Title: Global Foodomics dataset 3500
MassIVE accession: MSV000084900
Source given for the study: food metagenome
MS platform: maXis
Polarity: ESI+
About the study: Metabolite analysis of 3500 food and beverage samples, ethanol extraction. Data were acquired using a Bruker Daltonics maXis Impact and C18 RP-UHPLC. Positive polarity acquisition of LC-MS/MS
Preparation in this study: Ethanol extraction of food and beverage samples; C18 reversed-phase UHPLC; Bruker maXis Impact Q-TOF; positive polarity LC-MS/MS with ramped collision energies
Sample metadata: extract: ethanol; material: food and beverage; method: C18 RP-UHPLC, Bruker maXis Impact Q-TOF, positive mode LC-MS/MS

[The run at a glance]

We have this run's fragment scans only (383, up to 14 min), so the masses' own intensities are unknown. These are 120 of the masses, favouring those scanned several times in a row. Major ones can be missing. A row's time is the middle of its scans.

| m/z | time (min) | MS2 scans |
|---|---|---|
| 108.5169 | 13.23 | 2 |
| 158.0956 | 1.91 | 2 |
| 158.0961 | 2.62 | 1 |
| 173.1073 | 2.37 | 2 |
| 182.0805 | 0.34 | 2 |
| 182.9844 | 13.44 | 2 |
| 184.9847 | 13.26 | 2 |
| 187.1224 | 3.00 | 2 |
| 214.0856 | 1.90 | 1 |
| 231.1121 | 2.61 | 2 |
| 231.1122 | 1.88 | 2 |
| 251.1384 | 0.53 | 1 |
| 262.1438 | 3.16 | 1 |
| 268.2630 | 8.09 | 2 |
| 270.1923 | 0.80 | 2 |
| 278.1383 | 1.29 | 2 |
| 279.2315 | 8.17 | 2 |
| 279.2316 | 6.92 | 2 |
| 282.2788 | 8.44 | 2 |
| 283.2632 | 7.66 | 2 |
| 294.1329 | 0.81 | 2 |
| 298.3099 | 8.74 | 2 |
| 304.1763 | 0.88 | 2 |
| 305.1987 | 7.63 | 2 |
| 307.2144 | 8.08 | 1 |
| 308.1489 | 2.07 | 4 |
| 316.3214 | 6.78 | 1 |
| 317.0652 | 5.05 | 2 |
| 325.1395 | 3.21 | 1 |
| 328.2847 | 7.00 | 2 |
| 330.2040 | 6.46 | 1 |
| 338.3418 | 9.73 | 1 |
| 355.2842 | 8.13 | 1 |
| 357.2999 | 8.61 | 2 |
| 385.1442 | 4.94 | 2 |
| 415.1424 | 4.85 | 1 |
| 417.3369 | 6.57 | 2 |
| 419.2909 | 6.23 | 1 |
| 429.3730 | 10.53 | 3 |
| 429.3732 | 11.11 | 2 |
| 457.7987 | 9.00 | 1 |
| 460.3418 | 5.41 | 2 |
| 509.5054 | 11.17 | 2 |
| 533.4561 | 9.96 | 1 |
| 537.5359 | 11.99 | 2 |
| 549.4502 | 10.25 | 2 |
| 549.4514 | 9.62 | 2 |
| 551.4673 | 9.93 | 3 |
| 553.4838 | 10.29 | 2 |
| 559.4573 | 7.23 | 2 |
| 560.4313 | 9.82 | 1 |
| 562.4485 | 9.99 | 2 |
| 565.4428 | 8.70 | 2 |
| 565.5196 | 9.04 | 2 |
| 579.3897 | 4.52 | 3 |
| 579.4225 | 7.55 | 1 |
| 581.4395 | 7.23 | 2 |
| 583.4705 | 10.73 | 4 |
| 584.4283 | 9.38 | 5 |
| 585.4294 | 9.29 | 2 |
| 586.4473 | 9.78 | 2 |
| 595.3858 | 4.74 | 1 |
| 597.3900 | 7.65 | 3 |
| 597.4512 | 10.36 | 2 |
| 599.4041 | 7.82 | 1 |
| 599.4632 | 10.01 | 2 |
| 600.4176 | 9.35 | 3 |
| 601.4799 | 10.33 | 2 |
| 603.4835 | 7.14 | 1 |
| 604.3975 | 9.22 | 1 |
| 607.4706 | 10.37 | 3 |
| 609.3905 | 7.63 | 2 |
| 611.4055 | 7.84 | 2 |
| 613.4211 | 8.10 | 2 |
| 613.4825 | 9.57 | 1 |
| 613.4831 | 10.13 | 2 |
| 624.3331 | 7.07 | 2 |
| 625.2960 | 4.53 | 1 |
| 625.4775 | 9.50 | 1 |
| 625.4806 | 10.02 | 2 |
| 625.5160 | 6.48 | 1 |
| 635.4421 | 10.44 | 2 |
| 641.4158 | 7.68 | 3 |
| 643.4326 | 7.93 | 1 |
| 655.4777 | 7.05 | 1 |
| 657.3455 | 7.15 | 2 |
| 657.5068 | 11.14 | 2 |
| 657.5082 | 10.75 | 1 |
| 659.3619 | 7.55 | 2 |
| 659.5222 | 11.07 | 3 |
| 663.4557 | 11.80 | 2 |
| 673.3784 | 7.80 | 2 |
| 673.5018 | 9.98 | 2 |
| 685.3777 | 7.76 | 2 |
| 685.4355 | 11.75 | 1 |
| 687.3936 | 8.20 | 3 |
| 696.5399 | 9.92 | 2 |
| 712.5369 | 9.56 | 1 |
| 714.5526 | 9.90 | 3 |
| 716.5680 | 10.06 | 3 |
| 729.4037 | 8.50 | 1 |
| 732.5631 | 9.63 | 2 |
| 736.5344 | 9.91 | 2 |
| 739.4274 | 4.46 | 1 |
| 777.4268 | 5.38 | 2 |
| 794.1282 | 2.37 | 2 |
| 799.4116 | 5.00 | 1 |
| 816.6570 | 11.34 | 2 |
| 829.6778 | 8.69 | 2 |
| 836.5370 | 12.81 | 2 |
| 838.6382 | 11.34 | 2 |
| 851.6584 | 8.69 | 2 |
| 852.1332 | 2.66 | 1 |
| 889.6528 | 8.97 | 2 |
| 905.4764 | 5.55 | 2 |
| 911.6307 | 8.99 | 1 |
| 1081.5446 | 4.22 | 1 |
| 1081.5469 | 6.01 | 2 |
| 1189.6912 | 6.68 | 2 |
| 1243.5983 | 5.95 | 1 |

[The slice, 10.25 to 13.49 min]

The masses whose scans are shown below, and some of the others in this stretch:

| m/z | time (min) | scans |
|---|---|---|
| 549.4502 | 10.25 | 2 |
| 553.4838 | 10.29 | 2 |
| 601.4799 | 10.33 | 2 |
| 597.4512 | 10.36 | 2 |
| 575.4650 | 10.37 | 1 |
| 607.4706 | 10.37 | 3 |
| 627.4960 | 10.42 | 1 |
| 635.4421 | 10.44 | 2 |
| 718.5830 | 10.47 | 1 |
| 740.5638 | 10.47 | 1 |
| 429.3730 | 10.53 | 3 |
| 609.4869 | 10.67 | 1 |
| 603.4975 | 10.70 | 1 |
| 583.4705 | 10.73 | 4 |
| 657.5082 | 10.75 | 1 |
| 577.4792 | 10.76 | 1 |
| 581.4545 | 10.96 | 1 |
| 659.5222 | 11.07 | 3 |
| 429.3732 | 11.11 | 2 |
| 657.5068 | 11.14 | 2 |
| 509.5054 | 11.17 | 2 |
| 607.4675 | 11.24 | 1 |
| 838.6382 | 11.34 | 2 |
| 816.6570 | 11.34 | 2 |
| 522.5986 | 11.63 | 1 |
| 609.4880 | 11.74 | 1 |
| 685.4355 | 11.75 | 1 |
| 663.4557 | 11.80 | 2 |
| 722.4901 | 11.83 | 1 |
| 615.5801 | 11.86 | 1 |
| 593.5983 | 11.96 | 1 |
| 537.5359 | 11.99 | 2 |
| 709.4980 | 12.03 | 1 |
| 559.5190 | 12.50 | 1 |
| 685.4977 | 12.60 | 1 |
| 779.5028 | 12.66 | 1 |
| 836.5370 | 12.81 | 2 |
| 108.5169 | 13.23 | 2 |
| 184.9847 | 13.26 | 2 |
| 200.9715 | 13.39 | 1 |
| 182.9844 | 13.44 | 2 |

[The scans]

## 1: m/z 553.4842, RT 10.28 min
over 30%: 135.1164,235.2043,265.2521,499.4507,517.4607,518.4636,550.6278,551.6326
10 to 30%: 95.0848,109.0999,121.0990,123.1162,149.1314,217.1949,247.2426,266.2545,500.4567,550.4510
Ion C34H65O5+, likely [M+H]+ of C34H64O5; structure open.
Fragment ions: m/z 95.0848 C7H11+; m/z 109.0999 C8H13+; m/z 123.1162 C9H15+; m/z 135.1164 C10H15+; m/z 149.1314 C11H17+; m/z 217.1949 C16H25+; m/z 235.2043 C16H27O+; m/z 265.2521 C18H33O+; m/z 499.4507 C34H59O2+ (3 H2O lost); m/z 517.4607 C34H61O3+ (2 H2O lost)
Chance of each structure for C34H64O5 [M+H]+: 0.06 CCCCCCCCC=CCCCCCCCC(=O)OCCCCCCC(O)CCCCCCCCC(=O)O (in silico); 0.05 CCCCCCCCC=CCCCCCCCC(=O)OCCCCCCCC(O)CCCCCCCC(=O)O (in silico); 0.89 not listed

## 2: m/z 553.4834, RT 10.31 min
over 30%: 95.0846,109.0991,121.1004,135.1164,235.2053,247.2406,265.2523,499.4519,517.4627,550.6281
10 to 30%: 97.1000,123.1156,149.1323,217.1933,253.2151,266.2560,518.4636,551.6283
Ion C34H65O5+, likely [M+H]+ of C34H64O5; structure open.
Fragment ions: m/z 95.0846 C7H11+; m/z 97.1000 C7H13+; m/z 121.1004 C9H13+; m/z 123.1156 C9H15+; m/z 135.1164 C10H15+; m/z 149.1323 C11H17+; m/z 217.1933 C16H25+; m/z 235.2053 C16H27O+; m/z 247.2406 C18H31+; m/z 253.2151 C16H29O2+; m/z 265.2523 C18H33O+
Chance of each structure for C34H64O5 [M+H]+: 0.06 CCCCCCCCC=CCCCCCCCC(=O)OCCCCCCC(O)CCCCCCCCC(=O)O (in silico); 0.05 CCCCCCCCC=CCCCCCCCC(=O)OCCCCCCCC(O)CCCCCCCC(=O)O (in silico); 0.89 not listed

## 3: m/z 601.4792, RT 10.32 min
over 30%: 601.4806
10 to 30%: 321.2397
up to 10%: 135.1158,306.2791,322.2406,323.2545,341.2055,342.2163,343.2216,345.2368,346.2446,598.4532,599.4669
Tentative composition C36H66NaO5+. This scan alone may not settle the call.
Fragment ions: m/z 135.1158 C10H15+; m/z 323.2545 C18H36NaO3+; m/z 343.2216 C20H32NaO3+; m/z 345.2368 C20H34NaO3+; m/z 601.4806 precursor

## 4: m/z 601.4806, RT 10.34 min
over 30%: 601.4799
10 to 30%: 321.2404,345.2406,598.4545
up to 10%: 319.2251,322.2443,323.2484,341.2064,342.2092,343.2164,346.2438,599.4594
Tentative composition C36H66NaO5+. This scan alone may not settle the call.

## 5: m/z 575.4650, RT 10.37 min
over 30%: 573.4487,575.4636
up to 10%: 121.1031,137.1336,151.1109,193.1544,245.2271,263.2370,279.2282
Elutes with scan 1, and together they fit one molecule, C34H64O5, as [M+H]+ there and [M+Na]+ here. From this scan alone: Tentative composition C36H63O5+. This scan alone may not settle the call.

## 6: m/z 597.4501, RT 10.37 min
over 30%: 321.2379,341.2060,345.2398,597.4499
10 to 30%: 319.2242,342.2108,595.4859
Tentative composition C36H62NaO5+. This ion alone may not settle the call.
Fragment ions: m/z 321.2379 C18H34NaO3+; m/z 341.2060 C20H30NaO3+; m/z 597.4499 precursor

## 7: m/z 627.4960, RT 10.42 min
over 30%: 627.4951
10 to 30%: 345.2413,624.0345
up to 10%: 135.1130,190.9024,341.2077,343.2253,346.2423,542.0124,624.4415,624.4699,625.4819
The ion is C38H68NaO5+. This ion alone may not settle the call.

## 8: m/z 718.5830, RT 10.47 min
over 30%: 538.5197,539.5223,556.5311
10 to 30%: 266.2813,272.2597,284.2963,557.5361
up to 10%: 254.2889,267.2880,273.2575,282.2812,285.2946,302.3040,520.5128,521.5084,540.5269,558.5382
Likely the lipid HexCer 34:0;O3 (C40H79NO9, [M+H]+).
Fragment ions: m/z 302.3040 C18H40NO2+; m/z 538.5197 C34H68NO3+

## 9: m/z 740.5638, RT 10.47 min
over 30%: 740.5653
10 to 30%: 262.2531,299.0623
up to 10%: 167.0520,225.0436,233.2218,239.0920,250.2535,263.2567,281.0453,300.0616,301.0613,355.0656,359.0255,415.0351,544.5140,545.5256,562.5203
Elutes with scan 8, and together they fit one molecule, C40H79NO9, as [M+H]+ there and [M+Na]+ here. The ion is then C40H79NNaO9+.

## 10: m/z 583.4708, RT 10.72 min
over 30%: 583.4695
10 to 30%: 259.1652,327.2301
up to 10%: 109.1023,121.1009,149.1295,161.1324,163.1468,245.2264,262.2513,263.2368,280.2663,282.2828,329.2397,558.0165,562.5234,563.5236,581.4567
By mass alone: 163.1468 C12H19+, 161.1324 C12H17+, 121.1009 C9H13+. No confident formula. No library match.

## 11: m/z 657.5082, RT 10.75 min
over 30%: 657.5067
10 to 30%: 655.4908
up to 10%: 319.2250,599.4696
Tentative composition C39H70NaO6+. This scan alone may not settle the call.

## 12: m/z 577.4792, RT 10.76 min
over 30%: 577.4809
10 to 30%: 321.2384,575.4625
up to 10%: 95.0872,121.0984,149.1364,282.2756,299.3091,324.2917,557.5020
Tentative composition C34H66NaO5+. This ion alone may not settle the call.

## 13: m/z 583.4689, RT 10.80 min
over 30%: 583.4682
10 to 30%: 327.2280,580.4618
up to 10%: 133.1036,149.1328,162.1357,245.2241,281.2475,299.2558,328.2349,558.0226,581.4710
Tentative composition C36H64NaO4+.
Fragment ions: m/z 149.1328 C11H17+; m/z 281.2475 C18H33O2+; m/z 299.2558 C18H35O3+; m/z 327.2280 C20H32NaO2+; m/z 328.2349 C20H33NaO2+•; m/z 583.4682 precursor

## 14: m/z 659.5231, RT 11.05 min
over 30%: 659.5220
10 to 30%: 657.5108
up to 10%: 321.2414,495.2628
The ion is C39H72NaO6+. This scan alone may not settle the call.

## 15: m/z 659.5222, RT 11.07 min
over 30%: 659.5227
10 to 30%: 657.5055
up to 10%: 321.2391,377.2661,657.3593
The ion is C39H72NaO6+.

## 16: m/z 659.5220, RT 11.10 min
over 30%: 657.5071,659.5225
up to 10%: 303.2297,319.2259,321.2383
The ion is C39H72NaO6+. This scan alone may not settle the call.

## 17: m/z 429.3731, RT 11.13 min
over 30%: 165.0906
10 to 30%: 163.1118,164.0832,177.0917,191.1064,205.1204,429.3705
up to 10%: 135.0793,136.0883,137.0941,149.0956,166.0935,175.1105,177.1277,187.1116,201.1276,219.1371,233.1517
Ion C29H49O2+, likely [M+H]+ of C29H48O2; structure open.
Fragment ions: m/z 149.0956 C10H13O+; m/z 163.1118 C11H15O+; m/z 164.0832 C10H12O2+•; m/z 165.0906 C10H13O2+; m/z 191.1064 C12H15O2+; m/z 205.1204 C13H17O2+; m/z 219.1371 C14H19O2+; m/z 429.3705 precursor

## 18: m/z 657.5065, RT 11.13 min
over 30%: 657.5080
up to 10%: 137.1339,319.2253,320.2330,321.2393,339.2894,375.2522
Ranked ion formulas (unconfirmed): C41H69O6+, score 0.25. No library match.

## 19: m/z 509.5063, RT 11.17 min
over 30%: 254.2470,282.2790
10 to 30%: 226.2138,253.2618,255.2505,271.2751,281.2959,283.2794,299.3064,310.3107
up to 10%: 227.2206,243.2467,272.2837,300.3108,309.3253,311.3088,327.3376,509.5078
Tentatively N-[2-(tetradecanoylamino)ethyl]hexadecanamide, CCCCCCCCCCCCCCCC(=O)NCCNC(=O)CCCCCCCCCCCCC or a related isomer (C32H64N2O2, [M+H]+). This scan alone may not settle the call.
Fragment ions: m/z 253.2618 C16H33N2+; m/z 254.2470 C16H32NO+; m/z 282.2790 C18H36NO+; m/z 310.3107 C20H40NO+; m/z 509.5078 precursor

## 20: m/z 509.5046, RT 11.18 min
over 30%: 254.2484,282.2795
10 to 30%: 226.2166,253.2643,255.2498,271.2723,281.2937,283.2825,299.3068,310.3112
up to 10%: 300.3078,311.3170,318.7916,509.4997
Tentative composition C32H65N2O2+. This scan alone may not settle the call.

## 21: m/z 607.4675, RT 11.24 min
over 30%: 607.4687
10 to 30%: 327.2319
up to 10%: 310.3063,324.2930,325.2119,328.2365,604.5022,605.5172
Ion C38H64NaO4+, likely [M+Na]+ of C38H64O4; structure open.
Fragment ions: m/z 325.2119 C20H30NaO2+; m/z 327.2319 C22H31O2+; m/z 607.4687 precursor
Chance of each structure for C38H64O4 [M+Na]+: 0.23 CCCCCC=CCC=CCC=CCC=CCCCC(=O)OC(CC=CCCCCCCCC(=O)O)CCCCCC; 0.08 CCC=CCC=CCC=CCC=CCC=CCCCC(=O)OC(CCCCCCCCC)CCCCCCCC(=O)O; 0.05 CCC=CCC=CCC=CCC=CCC=CCCCC(=O)OC(CCCCCCCC)CCCCCCCCC(=O)O; 0.04 CCC=CCC=CCC=CCC=CCC=CCCCC(=O)OC(CCCCCCC)CCCCCCCCCC(=O)O; 0.03 CCCCCC=CCC=CCC=CCC=CCCCC(=O)OC(C=CCCCCCCCC)CCCCCCC(=O)O (in silico); 0.57 not listed

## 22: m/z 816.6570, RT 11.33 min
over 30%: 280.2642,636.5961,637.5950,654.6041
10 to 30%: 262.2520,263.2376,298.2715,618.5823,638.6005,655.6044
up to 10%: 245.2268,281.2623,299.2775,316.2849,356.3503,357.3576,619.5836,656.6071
The ion is C46H90NO10+. This scan alone may not settle the call.

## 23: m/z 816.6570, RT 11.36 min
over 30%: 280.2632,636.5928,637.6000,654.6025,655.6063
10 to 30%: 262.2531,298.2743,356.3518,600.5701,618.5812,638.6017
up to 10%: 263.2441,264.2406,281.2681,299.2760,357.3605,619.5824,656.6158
Tentatively the lipid HexCer 40:1;O4 (C46H89NO10, [M+H]+).
Fragment ions: m/z 262.2531 C18H32N+; m/z 280.2632 C18H34NO+; m/z 298.2743 C18H36NO2+; m/z 356.3518 C22H46NO2+; m/z 618.5812 C40H76NO3+; m/z 636.5928 C40H78NO4+; m/z 654.6025 C40H80NO5+; m/z 656.6158 C40H82NO5+

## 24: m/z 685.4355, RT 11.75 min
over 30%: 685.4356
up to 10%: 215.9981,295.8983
The ion is C42H63NaO4P+. This ion alone may not settle the call.

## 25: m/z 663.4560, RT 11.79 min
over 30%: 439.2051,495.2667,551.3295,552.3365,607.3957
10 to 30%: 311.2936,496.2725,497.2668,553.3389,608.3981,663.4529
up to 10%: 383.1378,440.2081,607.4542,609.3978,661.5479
[M+H]+ of C42H63O4P, probably Tris(2,4-di-tert-butylphenyl)phosphate, CC(C)(C)c1ccc(OP(=O)(Oc2ccc(C(C)(C)C)cc2C(C)(C)C)Oc2ccc(C(C)(C)C)cc2C(C)(C)C)c(C(C)(C)C)c1.

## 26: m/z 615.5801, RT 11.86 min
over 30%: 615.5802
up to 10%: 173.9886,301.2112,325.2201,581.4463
Tentative composition C38H76N2NaO2+. This scan alone may not settle the call.

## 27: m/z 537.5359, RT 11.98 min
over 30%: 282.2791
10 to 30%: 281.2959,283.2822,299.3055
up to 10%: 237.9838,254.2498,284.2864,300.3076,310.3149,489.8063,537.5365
Tentatively N-[2-(hexadecanoylamino)ethyl]hexadecanamide, CCCCCCCCCCCCCCCC(=O)NCCNC(=O)CCCCCCCCCCCCCCC or a related isomer (C34H68N2O2, [M+H]+). Class: Fatty Acyls. This scan alone may not settle the call.
Fragment ions: m/z 282.2791 C18H36NO+; m/z 299.3055 C18H39N2O+; m/z 537.5365 precursor

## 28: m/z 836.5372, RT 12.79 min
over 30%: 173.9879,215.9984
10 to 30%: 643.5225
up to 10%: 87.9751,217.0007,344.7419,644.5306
Tentative composition C44H80NNaO10P+. This ion alone may not settle the call.
Fragment ions: m/z 643.5225 C39H72NaO5+

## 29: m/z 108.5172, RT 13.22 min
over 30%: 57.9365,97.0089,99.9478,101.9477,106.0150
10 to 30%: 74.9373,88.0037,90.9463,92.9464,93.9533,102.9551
Likely inorganic or metal-containing ion. This scan alone may not settle the call.

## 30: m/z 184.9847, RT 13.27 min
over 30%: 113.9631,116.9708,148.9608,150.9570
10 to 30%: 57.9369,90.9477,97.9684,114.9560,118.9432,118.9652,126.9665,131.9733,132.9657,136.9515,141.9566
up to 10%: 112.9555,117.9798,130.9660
Likely inorganic or metal-containing ion.

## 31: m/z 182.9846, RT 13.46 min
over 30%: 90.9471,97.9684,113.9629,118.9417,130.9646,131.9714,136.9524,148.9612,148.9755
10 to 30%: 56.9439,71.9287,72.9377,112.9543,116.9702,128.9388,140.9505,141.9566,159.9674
Likely inorganic or metal-containing ion.

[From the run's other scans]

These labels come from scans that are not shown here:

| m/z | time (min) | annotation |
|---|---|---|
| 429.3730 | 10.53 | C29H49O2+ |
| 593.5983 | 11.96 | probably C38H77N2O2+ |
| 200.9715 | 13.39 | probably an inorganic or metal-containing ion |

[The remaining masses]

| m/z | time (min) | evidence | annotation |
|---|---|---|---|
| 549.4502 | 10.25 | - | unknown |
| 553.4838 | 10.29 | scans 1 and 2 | probably C34H64O5 [M+H]+ |
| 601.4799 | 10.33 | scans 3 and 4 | tentatively C36H66NaO5+ |
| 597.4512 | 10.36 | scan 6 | tentatively C36H62NaO5+ |
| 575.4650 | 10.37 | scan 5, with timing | tentatively C36H63O5+, though it may just be [M+Na]+ of the molecule that gives 553.4838 (C34H64O5) |
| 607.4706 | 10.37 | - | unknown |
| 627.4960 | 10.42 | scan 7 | probably C38H68NaO5+ |
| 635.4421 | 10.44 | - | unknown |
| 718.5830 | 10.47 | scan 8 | likely HexCer 34:0;O3, C40H79NO9 [M+H]+ |
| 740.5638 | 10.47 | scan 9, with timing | probably [M+Na]+ of the molecule that gives 718.5830 (likely HexCer 34:0;O3) |
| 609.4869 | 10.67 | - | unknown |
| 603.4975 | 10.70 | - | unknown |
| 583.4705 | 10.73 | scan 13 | tentatively C36H64NaO4+ |
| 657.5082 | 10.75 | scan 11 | tentatively C39H70NaO6+ |
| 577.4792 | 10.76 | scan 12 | tentatively C34H66NaO5+ |
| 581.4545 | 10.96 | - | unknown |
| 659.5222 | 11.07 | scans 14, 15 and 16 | probably C39H72NaO6+ |
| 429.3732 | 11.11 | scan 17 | probably C29H48O2 [M+H]+ |
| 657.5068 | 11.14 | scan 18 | unknown |
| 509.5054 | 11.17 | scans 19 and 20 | tentatively N-[2-(tetradecanoylamino)ethyl]hexadecanamide or an isomer, C32H64N2O2 [M+H]+, usually a lab contaminant |
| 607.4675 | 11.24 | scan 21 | probably C38H64O4 [M+Na]+ |
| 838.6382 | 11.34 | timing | probably [M+Na]+ of the molecule that gives 816.6570 (tentatively HexCer 40:1;O4) |
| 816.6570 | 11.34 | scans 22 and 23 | tentatively HexCer 40:1;O4, C46H89NO10 [M+H]+ |
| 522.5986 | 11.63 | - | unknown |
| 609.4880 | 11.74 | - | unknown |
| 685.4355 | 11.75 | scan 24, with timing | probably [M+Na]+ of the molecule that gives 663.4557 (likely Tris(2,4-di-tert-butylphenyl)phosphate), usually a lab contaminant |
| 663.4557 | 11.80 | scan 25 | likely Tris(2,4-di-tert-butylphenyl)phosphate, C42H63O4P [M+H]+, usually a lab contaminant |
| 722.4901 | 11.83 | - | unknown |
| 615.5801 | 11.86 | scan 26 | tentatively C38H76N2NaO2+ |
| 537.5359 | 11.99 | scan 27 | tentatively N-[2-(hexadecanoylamino)ethyl]hexadecanamide or an isomer, C34H68N2O2 [M+H]+, usually a lab contaminant |
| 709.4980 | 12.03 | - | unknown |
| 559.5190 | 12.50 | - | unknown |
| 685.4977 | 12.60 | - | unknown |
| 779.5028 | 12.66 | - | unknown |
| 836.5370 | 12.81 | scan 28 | tentatively C44H80NNaO10P+ |
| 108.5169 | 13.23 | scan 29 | probably an inorganic or metal-containing ion |
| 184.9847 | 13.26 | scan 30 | probably an inorganic or metal-containing ion |
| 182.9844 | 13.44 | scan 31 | probably an inorganic or metal-containing ion |

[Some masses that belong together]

- At 10.47 min, 2 masses probably come from one molecule, likely HexCer 34:0;O3 (C40H79NO9): 718.5830 [M+H]+ and 740.5638 [M+Na]+.
- At 11.34 min, 2 masses probably come from one molecule, tentatively HexCer 40:1;O4 (C46H89NO10): 816.6570 [M+H]+ and 838.6382 [M+Na]+.
- At 11.80 min, 2 masses probably come from one molecule, likely Tris(2,4-di-tert-butylphenyl)phosphate (C42H63O4P), usually a lab contaminant: 663.4557 [M+H]+ and 685.4355 [M+Na]+.